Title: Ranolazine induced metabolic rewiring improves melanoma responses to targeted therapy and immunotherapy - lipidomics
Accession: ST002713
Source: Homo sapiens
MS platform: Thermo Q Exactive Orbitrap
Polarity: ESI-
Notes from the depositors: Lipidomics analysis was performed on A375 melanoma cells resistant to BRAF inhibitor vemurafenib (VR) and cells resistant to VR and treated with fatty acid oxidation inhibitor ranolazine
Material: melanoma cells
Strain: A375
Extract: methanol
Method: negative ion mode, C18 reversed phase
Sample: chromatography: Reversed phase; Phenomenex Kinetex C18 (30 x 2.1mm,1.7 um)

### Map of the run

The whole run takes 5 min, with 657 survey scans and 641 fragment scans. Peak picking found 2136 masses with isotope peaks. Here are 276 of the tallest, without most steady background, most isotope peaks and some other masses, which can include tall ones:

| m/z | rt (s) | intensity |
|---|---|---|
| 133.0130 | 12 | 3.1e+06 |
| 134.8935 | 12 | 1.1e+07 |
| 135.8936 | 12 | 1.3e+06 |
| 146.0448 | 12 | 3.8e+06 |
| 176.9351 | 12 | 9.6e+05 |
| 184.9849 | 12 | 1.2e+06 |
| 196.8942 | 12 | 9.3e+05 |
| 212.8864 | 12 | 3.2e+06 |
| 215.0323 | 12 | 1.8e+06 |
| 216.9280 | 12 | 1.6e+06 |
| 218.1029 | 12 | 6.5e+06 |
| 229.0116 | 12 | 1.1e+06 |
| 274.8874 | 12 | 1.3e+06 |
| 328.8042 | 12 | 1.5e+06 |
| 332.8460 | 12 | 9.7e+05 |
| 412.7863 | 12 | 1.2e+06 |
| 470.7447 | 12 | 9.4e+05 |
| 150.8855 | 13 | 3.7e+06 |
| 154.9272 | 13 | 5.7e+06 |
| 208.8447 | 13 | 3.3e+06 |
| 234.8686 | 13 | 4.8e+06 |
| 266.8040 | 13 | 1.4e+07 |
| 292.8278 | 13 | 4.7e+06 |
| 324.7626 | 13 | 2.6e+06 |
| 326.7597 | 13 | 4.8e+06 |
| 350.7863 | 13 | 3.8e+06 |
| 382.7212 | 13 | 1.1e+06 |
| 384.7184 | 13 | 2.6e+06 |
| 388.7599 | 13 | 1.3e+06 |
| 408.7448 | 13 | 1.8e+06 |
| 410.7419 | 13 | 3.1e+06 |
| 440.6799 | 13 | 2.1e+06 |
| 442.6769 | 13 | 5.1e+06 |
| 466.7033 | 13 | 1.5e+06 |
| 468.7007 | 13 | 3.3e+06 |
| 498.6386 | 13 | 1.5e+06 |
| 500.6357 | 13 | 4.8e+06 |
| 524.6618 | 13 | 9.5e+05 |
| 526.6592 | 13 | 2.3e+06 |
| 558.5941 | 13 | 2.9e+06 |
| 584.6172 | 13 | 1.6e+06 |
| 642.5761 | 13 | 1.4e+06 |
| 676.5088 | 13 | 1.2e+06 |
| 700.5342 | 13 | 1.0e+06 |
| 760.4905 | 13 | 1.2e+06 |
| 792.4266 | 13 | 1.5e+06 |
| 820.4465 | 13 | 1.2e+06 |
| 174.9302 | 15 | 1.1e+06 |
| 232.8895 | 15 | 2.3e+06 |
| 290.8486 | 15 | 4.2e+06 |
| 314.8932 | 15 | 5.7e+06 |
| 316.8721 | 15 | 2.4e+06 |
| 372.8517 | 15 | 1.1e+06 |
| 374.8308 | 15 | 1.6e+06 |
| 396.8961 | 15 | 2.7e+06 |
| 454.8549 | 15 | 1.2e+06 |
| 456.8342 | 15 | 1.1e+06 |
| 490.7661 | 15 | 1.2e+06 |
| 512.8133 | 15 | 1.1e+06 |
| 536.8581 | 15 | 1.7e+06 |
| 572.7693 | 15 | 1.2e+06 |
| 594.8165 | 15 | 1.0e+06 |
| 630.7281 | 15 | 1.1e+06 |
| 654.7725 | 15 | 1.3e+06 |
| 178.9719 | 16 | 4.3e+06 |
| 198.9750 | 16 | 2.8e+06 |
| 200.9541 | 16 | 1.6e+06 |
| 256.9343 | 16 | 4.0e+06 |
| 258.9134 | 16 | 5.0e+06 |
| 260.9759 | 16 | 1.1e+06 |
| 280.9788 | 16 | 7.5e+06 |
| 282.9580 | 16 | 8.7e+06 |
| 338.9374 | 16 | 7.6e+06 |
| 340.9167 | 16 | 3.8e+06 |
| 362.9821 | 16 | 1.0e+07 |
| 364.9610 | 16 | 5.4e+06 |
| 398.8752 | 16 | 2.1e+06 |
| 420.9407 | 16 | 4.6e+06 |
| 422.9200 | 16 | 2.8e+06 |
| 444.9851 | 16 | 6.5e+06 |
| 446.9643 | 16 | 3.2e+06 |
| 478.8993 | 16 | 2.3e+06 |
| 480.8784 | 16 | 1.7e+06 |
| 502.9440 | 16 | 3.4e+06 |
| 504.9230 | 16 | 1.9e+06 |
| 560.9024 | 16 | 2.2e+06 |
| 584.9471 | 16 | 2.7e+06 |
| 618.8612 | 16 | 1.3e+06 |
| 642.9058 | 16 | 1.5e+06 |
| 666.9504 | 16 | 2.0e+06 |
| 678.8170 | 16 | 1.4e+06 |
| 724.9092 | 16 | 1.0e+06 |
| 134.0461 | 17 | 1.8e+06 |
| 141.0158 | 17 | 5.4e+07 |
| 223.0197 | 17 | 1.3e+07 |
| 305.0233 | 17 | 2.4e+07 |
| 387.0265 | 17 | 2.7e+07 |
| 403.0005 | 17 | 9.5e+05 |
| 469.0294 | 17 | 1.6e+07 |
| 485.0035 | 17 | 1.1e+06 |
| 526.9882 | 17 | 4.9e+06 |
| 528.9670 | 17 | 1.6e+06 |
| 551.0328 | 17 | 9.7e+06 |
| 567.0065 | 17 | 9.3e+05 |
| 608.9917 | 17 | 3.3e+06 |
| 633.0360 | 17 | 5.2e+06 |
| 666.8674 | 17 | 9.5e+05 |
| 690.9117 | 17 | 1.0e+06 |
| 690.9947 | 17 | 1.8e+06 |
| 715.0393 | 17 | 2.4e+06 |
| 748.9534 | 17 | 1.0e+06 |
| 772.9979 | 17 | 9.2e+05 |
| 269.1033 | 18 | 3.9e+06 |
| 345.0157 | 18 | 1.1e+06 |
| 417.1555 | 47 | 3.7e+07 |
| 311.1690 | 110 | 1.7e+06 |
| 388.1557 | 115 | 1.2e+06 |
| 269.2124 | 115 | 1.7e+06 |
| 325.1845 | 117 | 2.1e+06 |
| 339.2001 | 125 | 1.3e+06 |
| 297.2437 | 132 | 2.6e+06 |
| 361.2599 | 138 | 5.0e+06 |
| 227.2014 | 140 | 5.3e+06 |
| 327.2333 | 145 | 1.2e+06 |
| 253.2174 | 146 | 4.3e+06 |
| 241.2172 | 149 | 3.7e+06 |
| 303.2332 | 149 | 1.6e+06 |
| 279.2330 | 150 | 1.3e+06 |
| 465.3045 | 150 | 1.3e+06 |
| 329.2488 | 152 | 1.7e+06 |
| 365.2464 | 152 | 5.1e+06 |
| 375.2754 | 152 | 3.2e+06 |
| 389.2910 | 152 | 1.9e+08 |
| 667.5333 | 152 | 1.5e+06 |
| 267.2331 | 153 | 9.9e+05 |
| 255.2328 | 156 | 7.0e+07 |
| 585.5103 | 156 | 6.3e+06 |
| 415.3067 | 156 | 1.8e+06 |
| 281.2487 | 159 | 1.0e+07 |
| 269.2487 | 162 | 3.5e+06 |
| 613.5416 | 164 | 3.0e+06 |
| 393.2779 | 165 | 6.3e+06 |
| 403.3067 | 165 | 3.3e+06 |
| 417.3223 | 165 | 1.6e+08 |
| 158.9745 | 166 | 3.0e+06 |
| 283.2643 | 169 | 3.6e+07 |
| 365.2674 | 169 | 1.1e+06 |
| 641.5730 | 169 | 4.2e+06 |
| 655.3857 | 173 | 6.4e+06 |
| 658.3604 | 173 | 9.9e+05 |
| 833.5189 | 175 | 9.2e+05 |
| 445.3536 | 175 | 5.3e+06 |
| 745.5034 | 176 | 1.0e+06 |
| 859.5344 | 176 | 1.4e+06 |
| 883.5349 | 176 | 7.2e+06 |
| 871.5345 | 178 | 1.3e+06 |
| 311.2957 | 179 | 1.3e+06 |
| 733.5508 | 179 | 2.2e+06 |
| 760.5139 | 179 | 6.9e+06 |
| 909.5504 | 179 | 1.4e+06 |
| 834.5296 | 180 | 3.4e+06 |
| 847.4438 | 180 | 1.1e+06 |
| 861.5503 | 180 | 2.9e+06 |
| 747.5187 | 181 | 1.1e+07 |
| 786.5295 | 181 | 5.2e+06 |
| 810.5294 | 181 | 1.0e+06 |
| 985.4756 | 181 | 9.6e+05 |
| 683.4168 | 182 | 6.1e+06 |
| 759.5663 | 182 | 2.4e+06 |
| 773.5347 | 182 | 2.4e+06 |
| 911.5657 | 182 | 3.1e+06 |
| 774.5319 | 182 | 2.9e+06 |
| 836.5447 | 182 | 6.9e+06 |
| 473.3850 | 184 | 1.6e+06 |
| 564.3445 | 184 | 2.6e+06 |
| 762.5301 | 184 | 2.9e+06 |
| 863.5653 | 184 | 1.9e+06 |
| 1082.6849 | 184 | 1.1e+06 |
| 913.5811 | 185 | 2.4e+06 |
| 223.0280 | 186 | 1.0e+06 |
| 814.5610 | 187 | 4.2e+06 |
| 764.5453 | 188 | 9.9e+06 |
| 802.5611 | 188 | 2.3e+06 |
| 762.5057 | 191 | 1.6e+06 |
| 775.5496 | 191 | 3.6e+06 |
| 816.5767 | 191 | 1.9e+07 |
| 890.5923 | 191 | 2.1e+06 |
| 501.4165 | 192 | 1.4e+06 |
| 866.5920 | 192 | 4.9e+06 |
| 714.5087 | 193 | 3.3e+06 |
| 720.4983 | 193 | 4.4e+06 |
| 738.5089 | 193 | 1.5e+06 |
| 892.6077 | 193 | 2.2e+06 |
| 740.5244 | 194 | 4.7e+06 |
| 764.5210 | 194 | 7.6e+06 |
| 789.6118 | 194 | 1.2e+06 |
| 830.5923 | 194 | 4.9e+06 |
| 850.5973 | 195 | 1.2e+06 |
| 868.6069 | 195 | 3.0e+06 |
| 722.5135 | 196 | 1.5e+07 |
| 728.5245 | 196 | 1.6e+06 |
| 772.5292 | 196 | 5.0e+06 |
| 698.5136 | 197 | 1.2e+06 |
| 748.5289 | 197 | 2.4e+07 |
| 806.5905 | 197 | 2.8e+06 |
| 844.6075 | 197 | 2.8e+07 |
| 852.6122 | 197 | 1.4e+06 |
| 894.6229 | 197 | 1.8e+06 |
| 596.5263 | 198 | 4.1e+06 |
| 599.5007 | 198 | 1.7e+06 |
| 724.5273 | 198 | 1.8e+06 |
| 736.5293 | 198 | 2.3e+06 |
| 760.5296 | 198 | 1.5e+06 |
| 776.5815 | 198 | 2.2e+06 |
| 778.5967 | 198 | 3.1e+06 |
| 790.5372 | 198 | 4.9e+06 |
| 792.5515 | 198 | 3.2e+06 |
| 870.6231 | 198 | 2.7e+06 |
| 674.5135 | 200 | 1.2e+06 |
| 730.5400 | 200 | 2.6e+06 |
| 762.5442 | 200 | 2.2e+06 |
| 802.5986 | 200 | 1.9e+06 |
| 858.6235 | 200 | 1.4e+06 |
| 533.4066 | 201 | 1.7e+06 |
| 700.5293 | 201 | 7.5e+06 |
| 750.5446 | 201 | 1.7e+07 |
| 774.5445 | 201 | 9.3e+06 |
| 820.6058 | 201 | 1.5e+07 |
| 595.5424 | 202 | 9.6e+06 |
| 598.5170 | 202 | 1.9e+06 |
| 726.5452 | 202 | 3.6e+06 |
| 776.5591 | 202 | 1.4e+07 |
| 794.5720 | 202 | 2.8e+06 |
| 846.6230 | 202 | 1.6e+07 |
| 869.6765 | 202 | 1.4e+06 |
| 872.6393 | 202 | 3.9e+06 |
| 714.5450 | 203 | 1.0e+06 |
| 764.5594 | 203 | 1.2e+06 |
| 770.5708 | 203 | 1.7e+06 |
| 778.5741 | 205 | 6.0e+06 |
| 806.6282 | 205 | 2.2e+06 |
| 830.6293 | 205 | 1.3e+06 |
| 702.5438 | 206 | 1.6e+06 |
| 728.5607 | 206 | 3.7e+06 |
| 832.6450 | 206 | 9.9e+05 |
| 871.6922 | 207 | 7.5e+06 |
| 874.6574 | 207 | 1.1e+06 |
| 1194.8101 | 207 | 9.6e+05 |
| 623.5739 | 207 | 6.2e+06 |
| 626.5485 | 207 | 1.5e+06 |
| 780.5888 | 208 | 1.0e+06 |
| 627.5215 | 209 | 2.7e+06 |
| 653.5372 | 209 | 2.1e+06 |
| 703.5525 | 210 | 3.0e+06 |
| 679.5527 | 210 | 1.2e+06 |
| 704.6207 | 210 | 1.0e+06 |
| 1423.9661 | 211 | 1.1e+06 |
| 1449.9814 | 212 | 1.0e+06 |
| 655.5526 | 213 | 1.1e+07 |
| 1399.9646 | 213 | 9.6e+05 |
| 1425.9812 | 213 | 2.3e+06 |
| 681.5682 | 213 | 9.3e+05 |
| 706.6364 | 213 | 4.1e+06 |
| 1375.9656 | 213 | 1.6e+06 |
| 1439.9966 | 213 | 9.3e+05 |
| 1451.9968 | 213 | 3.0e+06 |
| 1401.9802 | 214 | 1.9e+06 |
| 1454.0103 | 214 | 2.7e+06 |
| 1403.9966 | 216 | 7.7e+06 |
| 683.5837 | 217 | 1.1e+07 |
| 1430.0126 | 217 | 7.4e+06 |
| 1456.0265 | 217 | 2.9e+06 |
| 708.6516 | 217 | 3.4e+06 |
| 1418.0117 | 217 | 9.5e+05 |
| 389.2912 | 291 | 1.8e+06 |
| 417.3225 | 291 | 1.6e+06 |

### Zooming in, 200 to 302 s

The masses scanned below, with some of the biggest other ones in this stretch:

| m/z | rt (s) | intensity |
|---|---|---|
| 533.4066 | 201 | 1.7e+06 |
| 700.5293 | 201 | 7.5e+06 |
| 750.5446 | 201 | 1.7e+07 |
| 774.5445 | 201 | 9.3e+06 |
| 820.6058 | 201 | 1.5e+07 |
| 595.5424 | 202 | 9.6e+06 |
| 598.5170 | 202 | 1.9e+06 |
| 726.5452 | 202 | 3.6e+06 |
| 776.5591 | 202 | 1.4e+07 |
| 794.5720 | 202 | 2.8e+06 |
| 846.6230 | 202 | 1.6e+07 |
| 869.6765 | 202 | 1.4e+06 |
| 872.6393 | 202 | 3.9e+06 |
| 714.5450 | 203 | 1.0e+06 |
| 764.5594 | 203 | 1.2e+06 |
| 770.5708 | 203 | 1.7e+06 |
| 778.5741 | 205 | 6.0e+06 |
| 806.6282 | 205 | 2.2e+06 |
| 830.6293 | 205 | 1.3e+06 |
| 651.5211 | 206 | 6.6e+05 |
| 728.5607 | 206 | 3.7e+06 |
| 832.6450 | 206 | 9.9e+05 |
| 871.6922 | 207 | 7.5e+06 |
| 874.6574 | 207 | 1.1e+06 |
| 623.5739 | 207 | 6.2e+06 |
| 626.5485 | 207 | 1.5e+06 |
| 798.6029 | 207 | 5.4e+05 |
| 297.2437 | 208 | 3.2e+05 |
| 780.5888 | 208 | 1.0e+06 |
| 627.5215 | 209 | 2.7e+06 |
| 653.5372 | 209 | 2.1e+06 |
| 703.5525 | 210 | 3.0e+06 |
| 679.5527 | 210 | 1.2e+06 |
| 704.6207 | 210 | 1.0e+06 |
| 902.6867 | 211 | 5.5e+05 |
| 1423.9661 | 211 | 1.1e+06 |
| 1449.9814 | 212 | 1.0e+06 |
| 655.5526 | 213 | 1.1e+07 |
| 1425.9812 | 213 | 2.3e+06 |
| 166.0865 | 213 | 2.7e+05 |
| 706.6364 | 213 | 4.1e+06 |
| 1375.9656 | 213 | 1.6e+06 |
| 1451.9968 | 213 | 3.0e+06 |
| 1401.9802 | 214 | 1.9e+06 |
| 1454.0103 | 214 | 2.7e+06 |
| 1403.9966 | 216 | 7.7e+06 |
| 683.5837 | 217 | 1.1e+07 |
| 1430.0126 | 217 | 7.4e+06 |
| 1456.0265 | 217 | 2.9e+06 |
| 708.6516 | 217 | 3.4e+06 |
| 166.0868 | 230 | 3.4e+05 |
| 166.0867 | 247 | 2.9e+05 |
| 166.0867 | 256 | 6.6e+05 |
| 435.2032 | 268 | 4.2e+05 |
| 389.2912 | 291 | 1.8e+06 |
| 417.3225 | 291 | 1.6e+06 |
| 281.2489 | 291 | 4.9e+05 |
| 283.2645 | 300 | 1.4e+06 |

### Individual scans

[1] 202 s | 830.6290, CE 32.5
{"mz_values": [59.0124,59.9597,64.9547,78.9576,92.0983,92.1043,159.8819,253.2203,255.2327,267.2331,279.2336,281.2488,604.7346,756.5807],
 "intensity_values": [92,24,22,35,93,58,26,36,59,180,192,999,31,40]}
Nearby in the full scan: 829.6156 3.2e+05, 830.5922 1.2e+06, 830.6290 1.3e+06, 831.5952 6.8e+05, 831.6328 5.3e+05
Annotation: Ion formula C46H89NO9P-; adduct and structure open. Class: Glycerophospholipids.
Peak formulas, by exact mass:
m/z 255.2327 C16H31O2-
m/z 267.2331 C17H31O2-
m/z 279.2336 C18H31O2-
m/z 281.2488 C18H33O2-

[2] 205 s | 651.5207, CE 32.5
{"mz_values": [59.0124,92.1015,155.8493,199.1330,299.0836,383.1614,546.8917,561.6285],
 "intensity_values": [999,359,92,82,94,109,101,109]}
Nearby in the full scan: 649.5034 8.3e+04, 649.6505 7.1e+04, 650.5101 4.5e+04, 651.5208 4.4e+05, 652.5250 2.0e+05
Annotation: Tentative composition C39H71O7-.

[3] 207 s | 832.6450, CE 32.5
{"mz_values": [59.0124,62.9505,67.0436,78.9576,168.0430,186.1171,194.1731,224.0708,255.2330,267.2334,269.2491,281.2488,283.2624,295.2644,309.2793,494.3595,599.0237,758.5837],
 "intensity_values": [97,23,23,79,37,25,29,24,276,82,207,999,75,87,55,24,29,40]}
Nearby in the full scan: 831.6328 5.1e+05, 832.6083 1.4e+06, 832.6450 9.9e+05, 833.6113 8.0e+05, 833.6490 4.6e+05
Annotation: Ion formula C46H91NO9P-; adduct and structure open. Class: Glycerophospholipids.
Peak formulas, by exact mass:
m/z 255.2330 C16H31O2-
m/z 267.2334 C17H31O2-
m/z 269.2491 C17H33O2-
m/z 281.2488 C18H33O2-
m/z 295.2644 C19H35O2-
m/z 309.2793 C20H37O2-

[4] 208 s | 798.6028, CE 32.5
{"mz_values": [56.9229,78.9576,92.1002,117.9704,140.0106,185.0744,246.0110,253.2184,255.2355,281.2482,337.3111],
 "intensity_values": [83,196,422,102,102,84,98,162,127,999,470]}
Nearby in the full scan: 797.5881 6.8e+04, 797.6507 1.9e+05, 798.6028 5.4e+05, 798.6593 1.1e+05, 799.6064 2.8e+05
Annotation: PE 18:1_22:1, C45H86NO8P, [M-H]-; phosphatidylethanolamine by its class-specific fragments.
Peak formulas, by exact mass:
m/z 117.9704 C2HNO3P-
m/z 140.0106 C6H4O4-•
m/z 281.2482 C18H33O2-
m/z 337.3111 C22H41O2-

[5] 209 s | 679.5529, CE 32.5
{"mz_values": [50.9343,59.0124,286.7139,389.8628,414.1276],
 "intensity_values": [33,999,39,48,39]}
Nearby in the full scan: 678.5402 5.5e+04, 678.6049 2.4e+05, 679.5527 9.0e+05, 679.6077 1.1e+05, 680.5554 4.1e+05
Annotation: Tentative formulas, best first: C42H71N4O3- 0.10.

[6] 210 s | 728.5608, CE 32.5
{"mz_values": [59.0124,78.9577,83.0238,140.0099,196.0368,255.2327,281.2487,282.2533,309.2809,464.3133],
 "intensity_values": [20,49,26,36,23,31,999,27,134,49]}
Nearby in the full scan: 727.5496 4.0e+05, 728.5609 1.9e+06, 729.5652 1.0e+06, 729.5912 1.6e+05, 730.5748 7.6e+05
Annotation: Ion C41H79NO7P-, likely [M-H]- of C41H80NO7P; structure open. Class: Glycerophospholipids.
Peak formulas, by exact mass:
m/z 281.2487 C18H33O2-
m/z 309.2809 C20H37O2-
m/z 464.3133 C23H47NO6P-

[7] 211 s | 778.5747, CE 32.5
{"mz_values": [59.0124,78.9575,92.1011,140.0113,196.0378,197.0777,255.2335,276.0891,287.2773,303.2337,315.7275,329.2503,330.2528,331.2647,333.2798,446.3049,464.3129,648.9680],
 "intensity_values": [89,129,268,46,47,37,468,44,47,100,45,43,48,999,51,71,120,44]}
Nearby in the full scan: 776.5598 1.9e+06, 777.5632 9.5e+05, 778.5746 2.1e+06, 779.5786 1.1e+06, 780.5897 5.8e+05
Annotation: Lipid PE O-40:5 (C45H82NO7P, [M-H]-); chains and positions are not fixed.
Peak formulas, by exact mass:
m/z 140.0113 C2H7NO4P-
m/z 196.0378 C5H11NO5P-
m/z 255.2335 C16H31O2-
m/z 303.2337 C20H31O2-
m/z 331.2647 C22H35O2-
m/z 333.2798 C22H37O2-
m/z 446.3049 C23H45NO5P-
m/z 464.3129 C23H47NO6P-

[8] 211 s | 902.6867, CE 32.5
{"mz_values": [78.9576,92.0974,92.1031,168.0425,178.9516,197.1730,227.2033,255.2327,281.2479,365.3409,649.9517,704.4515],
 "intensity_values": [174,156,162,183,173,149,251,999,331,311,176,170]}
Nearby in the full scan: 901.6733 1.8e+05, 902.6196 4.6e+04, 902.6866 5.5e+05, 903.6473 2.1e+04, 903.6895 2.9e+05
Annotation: Ion formula C50H97NO10P-; adduct and structure open. Class: Glycerophospholipids.
Peak formulas, by exact mass:
m/z 168.0425 C4H11NO4P-
m/z 255.2327 C16H31O2-
m/z 281.2479 C18H33O2-
m/z 704.4515 C36H67NO10P-

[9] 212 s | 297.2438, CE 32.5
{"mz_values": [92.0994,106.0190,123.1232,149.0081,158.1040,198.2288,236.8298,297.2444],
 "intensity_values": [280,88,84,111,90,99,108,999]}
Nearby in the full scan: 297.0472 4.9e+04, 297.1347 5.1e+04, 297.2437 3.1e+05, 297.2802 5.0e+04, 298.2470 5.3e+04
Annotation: Ion formula C18H33O3-; adduct and structure open.

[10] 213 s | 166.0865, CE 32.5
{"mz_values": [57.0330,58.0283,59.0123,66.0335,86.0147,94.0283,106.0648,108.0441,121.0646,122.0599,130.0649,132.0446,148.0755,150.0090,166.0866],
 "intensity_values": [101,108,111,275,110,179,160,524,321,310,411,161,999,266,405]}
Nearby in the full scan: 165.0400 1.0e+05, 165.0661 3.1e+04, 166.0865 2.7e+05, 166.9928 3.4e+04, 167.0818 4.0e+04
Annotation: Precursor loses H2O to 148.0755, 2 H2O to 130.0649, CH3NO to 121.0646, C2H4O2 to 106.0648.

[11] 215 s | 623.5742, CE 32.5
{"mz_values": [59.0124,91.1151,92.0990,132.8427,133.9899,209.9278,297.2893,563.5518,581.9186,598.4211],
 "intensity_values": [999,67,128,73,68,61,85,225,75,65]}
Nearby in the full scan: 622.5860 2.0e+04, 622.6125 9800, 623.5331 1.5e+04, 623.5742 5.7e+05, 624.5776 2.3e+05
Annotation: Tentative composition C38H75N2O4-. A better scan would help confirm this.

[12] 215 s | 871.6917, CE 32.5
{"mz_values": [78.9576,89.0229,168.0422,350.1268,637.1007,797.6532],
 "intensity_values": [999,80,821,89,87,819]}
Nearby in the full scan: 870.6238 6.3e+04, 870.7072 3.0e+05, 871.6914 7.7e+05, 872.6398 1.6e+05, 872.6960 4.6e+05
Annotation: Ion C49H96N2O8P-, likely [M+CH3COO]- of C47H93N2O6P; structure open. Class: Sphingolipids.
Peak formulas, by exact mass:
m/z 168.0422 C4H11NO4P-
m/z 797.6532 C46H90N2O6P- (C3H6O2 lost)

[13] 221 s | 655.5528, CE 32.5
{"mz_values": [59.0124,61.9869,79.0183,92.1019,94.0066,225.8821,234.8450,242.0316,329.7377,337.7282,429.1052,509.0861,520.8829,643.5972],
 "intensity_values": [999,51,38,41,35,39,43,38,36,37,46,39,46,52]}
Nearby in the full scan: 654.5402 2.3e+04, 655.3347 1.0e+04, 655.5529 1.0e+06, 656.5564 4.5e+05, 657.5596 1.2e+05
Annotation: Tentative composition C39H75O7-.

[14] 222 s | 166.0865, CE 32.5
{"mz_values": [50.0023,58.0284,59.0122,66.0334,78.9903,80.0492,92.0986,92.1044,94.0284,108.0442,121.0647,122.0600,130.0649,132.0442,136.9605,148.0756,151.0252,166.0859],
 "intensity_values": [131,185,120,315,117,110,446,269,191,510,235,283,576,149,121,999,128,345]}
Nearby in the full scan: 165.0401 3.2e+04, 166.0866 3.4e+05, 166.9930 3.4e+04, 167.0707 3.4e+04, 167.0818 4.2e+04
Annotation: Precursor loses H2O to 148.0756, 2 H2O to 130.0649, CH3NO to 121.0647.

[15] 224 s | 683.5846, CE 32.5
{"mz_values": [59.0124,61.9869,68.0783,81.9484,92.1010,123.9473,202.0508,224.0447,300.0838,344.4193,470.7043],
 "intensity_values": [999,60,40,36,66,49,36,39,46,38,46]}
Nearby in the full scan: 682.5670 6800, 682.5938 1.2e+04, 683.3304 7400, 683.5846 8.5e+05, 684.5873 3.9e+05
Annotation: Tentative composition C41H79O7-. A better scan would help confirm this.

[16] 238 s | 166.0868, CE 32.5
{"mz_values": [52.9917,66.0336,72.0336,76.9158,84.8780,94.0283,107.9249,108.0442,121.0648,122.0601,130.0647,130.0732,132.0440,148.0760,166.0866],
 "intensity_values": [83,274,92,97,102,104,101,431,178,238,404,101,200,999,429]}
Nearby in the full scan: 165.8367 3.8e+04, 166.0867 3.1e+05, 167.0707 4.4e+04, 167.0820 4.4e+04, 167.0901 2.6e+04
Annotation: Precursor loses H2O to 148.0760, 2 H2O to 130.0647, CH3NO to 121.0648.

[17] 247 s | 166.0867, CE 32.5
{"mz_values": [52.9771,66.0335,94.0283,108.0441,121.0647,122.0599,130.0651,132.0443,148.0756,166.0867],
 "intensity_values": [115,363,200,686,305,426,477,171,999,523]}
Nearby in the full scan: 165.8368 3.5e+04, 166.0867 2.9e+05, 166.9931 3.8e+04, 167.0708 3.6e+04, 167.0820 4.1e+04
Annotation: Precursor loses H2O to 148.0756, 2 H2O to 130.0651, CH3NO to 121.0647.

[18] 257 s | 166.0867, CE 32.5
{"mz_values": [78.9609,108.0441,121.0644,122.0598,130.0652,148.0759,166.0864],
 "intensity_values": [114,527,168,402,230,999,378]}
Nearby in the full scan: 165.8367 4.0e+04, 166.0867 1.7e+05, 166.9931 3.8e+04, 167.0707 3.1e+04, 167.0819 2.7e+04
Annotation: Precursor loses H2O to 148.0759, 2 H2O to 130.0652, CH3NO to 121.0644.

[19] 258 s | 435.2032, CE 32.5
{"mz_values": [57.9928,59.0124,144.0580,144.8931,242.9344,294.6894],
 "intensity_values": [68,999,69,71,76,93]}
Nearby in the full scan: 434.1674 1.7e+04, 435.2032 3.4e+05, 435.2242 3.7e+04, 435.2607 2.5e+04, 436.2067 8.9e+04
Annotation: Tentative composition C23H31O8-. A better scan would help confirm this.

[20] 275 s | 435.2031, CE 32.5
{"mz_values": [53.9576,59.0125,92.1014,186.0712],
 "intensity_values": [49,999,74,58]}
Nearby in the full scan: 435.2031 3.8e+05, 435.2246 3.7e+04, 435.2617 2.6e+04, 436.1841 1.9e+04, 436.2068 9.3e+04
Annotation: Tentative composition C23H31O8-.

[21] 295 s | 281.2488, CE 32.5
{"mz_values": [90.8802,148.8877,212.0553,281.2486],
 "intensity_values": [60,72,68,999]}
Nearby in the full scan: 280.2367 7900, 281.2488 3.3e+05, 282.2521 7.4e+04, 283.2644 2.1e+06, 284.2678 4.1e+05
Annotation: Ion formula C18H33O2-; adduct and structure open.

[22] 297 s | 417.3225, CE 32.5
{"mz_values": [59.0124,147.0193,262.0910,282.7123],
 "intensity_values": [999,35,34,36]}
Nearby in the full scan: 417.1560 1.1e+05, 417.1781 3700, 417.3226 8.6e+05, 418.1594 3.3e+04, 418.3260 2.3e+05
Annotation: Tentative composition C23H45O6-.

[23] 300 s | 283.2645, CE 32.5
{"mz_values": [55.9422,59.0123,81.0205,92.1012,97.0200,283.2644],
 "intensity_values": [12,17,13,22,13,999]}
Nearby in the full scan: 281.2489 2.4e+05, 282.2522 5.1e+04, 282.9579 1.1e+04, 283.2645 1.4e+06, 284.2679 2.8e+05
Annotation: Ion C18H35O2-, likely [M-H]- of C18H36O2; structure open.

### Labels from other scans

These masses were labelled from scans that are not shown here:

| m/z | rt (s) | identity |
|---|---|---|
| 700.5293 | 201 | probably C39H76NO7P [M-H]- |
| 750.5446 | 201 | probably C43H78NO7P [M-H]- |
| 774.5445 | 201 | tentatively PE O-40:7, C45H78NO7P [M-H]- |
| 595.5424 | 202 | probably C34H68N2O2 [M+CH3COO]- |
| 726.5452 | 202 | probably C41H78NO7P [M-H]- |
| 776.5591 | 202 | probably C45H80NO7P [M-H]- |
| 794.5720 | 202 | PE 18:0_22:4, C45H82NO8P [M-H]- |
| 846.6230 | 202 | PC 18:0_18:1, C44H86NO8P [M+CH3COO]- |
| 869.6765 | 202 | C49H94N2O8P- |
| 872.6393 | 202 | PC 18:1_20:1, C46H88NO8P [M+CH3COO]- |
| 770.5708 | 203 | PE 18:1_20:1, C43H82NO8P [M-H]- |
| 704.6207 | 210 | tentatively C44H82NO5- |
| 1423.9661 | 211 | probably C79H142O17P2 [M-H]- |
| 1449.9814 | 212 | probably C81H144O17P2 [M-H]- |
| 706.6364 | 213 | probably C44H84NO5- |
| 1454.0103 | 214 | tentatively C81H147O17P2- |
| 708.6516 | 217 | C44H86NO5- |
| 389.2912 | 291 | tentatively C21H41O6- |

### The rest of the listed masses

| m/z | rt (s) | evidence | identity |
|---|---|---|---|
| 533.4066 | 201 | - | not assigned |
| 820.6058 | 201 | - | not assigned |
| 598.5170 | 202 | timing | probably [M+NO3]- of the molecule that gives 595.5424 (C34H68N2O2) |
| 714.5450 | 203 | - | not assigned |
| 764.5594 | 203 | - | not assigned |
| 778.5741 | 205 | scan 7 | PE O-40:5, C45H82NO7P [M-H]- |
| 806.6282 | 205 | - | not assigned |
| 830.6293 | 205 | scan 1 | C46H89NO9P- |
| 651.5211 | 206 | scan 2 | tentatively C39H71O7- |
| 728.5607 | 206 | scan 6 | probably C41H80NO7P [M-H]- |
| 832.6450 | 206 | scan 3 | C46H91NO9P- |
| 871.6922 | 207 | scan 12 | probably C47H93N2O6P [M+CH3COO]- |
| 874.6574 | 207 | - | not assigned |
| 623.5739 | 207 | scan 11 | tentatively C38H75N2O4- |
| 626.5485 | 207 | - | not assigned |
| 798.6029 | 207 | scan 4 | PE 18:1_22:1, C45H86NO8P [M-H]- |
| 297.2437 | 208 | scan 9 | probably C18H33O3- |
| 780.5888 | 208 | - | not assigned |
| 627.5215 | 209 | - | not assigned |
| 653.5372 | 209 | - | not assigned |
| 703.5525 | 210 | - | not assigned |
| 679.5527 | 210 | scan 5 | not assigned |
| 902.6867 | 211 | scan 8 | C50H97NO10P- |
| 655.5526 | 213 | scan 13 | tentatively C39H75O7- |
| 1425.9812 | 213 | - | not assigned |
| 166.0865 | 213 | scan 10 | not assigned |
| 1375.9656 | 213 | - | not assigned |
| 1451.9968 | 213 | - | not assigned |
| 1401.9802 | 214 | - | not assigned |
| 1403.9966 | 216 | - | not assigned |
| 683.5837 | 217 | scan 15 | tentatively C41H79O7- |
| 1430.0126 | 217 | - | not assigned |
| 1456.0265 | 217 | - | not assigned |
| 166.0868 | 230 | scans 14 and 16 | not assigned |
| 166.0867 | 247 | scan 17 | not assigned |
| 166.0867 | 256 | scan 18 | not assigned |
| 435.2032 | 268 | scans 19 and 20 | tentatively C23H31O8- |
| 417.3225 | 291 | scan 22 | tentatively C23H45O6- |
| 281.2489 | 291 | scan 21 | probably C18H33O2- |
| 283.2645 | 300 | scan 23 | probably C18H36O2 [M-H]- |

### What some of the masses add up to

- At 202 s, 2 masses probably come from one molecule, C34H68N2O2: 595.5424 [M+CH3COO]- and 598.5170 [M+NO3]-.